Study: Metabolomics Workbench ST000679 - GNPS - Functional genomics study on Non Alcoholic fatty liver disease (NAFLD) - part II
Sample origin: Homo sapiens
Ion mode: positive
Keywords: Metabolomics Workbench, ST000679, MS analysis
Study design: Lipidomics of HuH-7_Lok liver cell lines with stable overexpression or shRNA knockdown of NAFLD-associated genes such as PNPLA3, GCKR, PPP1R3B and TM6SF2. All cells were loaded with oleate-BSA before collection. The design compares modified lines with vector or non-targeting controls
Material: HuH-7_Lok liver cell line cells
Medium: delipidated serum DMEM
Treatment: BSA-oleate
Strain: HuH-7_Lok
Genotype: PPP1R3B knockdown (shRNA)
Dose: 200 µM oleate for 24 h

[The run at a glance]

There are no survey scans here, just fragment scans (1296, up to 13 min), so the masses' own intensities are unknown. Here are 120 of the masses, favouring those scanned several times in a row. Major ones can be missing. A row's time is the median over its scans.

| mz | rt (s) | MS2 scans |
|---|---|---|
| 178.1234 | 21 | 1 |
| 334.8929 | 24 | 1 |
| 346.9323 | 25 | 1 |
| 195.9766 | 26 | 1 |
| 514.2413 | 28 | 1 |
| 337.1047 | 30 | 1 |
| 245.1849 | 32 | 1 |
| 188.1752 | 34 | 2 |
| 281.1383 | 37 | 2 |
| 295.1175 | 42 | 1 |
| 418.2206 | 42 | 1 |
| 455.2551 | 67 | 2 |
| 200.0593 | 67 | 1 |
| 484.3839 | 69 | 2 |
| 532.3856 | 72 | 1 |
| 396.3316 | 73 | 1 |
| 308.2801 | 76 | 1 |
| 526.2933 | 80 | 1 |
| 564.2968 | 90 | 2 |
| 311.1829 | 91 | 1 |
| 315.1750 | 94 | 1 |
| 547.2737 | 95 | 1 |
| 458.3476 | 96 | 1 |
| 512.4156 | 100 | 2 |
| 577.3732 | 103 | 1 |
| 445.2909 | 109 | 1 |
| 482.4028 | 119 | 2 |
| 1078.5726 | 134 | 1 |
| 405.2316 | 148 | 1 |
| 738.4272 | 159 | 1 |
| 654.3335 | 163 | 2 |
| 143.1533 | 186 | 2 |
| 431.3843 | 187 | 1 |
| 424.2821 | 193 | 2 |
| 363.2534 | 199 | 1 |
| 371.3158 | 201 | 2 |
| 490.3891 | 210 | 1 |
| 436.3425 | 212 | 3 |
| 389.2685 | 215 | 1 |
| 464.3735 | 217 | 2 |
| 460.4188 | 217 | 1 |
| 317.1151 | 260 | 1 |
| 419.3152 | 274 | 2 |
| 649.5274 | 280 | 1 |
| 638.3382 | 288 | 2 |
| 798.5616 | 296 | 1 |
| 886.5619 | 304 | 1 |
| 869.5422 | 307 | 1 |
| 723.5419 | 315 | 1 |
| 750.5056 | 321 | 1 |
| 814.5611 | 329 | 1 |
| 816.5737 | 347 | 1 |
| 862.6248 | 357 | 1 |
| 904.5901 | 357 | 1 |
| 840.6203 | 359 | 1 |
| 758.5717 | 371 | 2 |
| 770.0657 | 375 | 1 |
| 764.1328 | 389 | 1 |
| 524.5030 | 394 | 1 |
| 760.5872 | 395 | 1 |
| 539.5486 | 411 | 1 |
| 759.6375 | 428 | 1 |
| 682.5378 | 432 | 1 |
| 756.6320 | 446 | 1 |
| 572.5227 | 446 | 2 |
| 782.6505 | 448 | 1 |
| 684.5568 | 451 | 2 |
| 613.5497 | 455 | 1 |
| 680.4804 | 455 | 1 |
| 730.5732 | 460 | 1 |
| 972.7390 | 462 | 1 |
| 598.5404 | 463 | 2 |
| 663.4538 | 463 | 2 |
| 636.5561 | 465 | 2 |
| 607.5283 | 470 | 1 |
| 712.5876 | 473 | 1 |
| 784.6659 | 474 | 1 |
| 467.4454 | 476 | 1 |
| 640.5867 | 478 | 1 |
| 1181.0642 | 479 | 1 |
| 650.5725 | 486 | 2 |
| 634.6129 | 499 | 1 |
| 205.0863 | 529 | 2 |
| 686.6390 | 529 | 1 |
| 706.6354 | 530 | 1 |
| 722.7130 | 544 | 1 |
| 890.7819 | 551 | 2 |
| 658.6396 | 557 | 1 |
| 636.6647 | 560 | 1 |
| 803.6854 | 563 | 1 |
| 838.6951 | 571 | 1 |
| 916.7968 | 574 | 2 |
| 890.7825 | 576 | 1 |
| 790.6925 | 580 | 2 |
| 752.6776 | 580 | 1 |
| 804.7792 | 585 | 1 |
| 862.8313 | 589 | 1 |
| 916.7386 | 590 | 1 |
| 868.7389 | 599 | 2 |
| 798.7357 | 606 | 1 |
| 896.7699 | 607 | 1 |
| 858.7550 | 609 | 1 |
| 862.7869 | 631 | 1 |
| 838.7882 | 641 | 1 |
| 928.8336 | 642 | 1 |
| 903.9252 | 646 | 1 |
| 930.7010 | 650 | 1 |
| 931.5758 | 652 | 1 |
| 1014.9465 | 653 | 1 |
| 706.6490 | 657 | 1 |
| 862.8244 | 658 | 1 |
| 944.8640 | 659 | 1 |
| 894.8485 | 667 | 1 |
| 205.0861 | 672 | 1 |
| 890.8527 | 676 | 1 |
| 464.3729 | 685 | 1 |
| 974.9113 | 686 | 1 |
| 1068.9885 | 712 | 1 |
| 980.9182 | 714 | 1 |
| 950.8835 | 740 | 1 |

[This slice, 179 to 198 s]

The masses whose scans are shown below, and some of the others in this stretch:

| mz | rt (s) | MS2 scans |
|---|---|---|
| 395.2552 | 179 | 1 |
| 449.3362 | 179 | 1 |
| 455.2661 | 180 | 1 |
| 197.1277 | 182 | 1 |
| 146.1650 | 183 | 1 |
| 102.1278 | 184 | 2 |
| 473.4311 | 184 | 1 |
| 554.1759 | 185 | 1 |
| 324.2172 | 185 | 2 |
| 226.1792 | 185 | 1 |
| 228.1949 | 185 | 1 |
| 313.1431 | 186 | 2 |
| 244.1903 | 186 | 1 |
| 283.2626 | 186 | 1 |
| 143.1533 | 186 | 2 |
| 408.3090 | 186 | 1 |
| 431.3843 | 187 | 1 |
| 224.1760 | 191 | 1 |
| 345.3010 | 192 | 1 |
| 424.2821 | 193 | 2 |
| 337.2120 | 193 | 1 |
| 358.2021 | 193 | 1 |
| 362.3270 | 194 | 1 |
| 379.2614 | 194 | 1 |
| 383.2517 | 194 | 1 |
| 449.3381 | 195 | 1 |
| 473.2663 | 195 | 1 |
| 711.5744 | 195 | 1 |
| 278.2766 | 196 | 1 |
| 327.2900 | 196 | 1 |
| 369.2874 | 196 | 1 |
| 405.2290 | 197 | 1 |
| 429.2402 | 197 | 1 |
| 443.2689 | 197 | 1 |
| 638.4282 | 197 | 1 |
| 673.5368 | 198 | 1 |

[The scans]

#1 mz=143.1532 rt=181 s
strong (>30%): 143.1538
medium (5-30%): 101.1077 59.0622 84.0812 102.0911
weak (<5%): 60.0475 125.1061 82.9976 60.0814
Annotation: C8H19N2+; most likely C8H18N2 as [M+H]+. No structure assigned. Estimated probability 0.87.
Fragment ions:
- 84.0812: C5H10N+ (loss of C3H9N)
- 101.1077: C5H13N2+ (loss of C3H6)
- 143.1538: precursor
Ranked candidates for C8H18N2 [M+H]+:
- N,N'-di(propan-2-yl)ethene-1,2-diamine, CC(C)NC=CNC(C)C 0.06
- N,N'-di(propan-2-yl)ethanimidamide, CC(=NC(C)C)NC(C)C 0.06
- other 0.88

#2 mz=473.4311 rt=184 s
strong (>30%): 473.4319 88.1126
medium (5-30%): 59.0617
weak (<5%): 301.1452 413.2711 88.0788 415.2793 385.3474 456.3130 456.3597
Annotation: By mass alone: 88.1126 C5H14N+. Tentative formulas, best first: C27H57N2O4+, score 0.33. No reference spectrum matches.

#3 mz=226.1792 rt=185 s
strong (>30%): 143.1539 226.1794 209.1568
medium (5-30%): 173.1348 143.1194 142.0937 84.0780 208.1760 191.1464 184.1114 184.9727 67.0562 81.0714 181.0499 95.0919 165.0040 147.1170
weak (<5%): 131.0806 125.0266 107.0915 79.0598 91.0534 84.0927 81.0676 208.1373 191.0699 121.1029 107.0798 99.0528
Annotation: The ion is C13H24NO2+. This scan alone may not settle the call. Some main peaks are unassigned, so the spectrum may be mixed.

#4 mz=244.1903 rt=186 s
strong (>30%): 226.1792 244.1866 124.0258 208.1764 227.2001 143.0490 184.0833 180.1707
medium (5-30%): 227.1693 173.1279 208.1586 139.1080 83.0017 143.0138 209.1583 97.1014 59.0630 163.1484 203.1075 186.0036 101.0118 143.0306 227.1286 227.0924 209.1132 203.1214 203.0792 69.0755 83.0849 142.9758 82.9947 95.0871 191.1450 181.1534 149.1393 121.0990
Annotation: Mass differences fit H2O to 226.1792. By mass alone: 97.1014 C7H13+, 83.0849 C6H11+. No confident formula. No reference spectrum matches.

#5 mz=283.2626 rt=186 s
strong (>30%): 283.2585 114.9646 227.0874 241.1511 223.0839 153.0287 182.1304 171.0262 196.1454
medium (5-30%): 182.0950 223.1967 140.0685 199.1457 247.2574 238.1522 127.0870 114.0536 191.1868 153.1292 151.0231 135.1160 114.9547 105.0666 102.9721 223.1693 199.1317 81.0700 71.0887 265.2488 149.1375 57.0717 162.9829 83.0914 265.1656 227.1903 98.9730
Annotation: By mass alone: 81.0700 C6H9+. No confident formula. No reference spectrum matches.

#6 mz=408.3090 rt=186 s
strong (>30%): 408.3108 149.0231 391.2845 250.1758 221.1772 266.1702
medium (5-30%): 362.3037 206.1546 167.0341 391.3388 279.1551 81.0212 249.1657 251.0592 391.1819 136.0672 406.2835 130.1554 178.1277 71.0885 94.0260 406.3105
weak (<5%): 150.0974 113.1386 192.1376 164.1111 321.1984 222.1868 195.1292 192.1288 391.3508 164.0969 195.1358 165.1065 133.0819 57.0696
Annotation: The ion is C24H42NO4+. Estimated probability 0.99. Likely class: Benzene and substituted derivatives.
Fragment ions:
- 149.0231: C8H5O3+
- 167.0341: C8H7O4+
- 192.1376: C12H18NO+
- 206.1546: C13H20NO+
- 221.1772: C14H23NO+•
- 362.3037: C23H40NO2+ (loss of CH2O2)
- 391.2845: C24H39O4+ (loss of NH3)
- 408.3108: precursor

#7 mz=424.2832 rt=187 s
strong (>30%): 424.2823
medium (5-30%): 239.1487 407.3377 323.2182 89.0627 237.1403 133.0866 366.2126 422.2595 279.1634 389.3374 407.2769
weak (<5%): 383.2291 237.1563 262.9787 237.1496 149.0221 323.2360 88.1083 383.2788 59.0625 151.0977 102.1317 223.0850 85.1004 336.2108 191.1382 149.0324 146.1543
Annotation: By mass alone: 133.0866 C6H13O3+, 85.1004 C6H13+. Often a marker: 133.0866 (polyethylene glycol unit); isomers are possible. No confident formula. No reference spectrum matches.

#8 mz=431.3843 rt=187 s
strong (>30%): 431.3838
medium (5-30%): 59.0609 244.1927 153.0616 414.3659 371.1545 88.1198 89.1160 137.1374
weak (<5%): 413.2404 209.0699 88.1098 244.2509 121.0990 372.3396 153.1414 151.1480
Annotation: By mass alone: 151.1480 C11H19+, 59.0609 C2H7N2+. No confident formula. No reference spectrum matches.

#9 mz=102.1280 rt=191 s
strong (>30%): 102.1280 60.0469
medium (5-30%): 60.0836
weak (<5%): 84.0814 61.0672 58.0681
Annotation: Ion formula probably C6H16N+.

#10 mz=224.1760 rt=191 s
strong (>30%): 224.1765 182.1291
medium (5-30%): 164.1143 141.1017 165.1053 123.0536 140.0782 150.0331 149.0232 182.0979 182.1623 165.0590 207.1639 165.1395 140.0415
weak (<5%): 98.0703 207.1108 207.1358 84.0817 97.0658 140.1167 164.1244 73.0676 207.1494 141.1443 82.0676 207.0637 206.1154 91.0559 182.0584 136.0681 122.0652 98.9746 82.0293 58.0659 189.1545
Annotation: Ion formula probably C12H22N3O+.

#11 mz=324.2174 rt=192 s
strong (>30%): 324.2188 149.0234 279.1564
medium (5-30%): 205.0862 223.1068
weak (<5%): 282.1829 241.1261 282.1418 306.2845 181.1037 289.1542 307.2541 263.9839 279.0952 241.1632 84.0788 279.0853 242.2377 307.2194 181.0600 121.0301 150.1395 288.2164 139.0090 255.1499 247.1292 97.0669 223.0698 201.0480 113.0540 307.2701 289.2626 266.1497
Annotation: Ion formula probably C18H30NO4+. The call may need more than this one scan.

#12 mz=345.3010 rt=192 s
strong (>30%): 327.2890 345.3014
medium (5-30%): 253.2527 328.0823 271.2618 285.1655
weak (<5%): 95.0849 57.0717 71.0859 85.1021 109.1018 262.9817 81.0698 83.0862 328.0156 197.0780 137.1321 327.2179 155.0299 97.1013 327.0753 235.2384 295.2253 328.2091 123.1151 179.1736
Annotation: The ion is C20H41O4+. Estimated probability 1.00.
Fragment ions:
- 95.0849: C7H11+
- 253.2527: C17H33O+ (loss of C3H8O3)
- 271.2618: C17H35O2+ (loss of C3H6O2)
- 327.2890: C20H39O3+ (loss of H2O)
- 345.3014: precursor

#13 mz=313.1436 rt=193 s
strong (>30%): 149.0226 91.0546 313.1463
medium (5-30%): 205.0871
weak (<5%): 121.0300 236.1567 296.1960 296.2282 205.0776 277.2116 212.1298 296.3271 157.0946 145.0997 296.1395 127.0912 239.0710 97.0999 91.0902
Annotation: Tentative formulas, best first: C19H21O4+, score 0.93. The first would be C19H20O4 as [M+H]+. If C19H21O4+: assigned ions: 205.0871 C12H13O3+, 149.0226 C8H5O3+, 91.0546 C7H7+. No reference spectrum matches.

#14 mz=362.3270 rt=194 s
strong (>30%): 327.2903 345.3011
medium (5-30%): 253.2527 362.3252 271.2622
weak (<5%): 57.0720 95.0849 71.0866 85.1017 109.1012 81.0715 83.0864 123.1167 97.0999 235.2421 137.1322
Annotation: Likely the lipid MG 17:0 (C20H40O4, [M+NH4]+). Estimated probability 0.83.
Fragment ions:
- 253.2527: C17H33O+
- 271.2622: C17H35O2+ (loss of C3H9NO2)
- 327.2903: C20H39O3+ (loss of H2O + NH3)
- 345.3011: C20H41O4+ (loss of NH3)
- 362.3252: precursor

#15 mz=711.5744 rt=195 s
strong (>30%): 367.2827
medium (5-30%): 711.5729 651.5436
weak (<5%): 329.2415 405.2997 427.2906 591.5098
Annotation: Comes out with scan 14, and together they fit one molecule, C20H40O4, as [M+NH4]+ there and [2M+Na]+ here. Likely the lipid MG 17:0 (C20H40O4, [2M+Na]+). This ion alone may not settle the call. Estimated probability 0.77.

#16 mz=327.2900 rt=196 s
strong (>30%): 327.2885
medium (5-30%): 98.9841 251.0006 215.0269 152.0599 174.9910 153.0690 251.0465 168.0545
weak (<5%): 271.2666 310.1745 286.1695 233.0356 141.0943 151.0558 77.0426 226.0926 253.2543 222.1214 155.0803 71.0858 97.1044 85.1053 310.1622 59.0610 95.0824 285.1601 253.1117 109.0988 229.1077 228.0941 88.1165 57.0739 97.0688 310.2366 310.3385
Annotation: Ion formula probably C20H39O3+. This ion alone may not settle the call.

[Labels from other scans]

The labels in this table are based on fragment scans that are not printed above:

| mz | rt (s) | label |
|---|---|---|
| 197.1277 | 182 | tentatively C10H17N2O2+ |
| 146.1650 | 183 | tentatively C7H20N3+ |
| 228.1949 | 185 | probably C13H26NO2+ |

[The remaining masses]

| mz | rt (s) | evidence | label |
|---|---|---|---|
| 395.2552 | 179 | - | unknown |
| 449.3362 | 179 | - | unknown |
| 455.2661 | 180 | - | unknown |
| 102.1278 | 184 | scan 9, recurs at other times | tentatively C6H16N+ (perhaps background, or a peak's tail) |
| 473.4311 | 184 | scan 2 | unknown |
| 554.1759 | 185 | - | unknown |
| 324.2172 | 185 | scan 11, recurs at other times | tentatively C18H30NO4+ (perhaps background, or a peak's tail) |
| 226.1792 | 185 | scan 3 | probably C13H24NO2+ (the spectrum may be mixed) |
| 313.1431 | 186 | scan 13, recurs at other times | unknown (perhaps background, or a peak's tail) |
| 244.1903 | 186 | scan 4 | unknown |
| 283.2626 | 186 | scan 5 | unknown |
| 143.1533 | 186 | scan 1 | probably C8H18N2 [M+H]+ |
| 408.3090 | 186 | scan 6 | C24H42NO4+ |
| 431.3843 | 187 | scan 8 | unknown |
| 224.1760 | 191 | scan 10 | tentatively C12H22N3O+ |
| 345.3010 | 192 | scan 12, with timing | probably [M+H]+ of the molecule that gives 362.3270 (likely MG 17:0) |
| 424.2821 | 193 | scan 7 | unknown |
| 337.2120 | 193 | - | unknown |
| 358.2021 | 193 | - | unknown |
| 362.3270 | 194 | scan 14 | likely MG 17:0, C20H40O4 [M+NH4]+ |
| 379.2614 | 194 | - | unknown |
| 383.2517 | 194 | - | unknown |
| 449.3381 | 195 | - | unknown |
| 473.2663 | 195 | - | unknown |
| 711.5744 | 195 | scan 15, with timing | probably [2M+Na]+ of the molecule that gives 362.3270 (likely MG 17:0) |
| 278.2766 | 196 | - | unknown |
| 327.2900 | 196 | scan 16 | tentatively C20H39O3+ |
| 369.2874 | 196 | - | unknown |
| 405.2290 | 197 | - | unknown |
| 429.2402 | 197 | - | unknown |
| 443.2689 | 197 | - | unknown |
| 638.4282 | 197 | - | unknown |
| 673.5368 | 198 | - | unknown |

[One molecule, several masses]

- At 194 s, 3 masses probably come from one molecule, likely MG 17:0 (C20H40O4): 362.3270 [M+NH4]+, 345.3010 [M+H]+ and 711.5744 [2M+Na]+.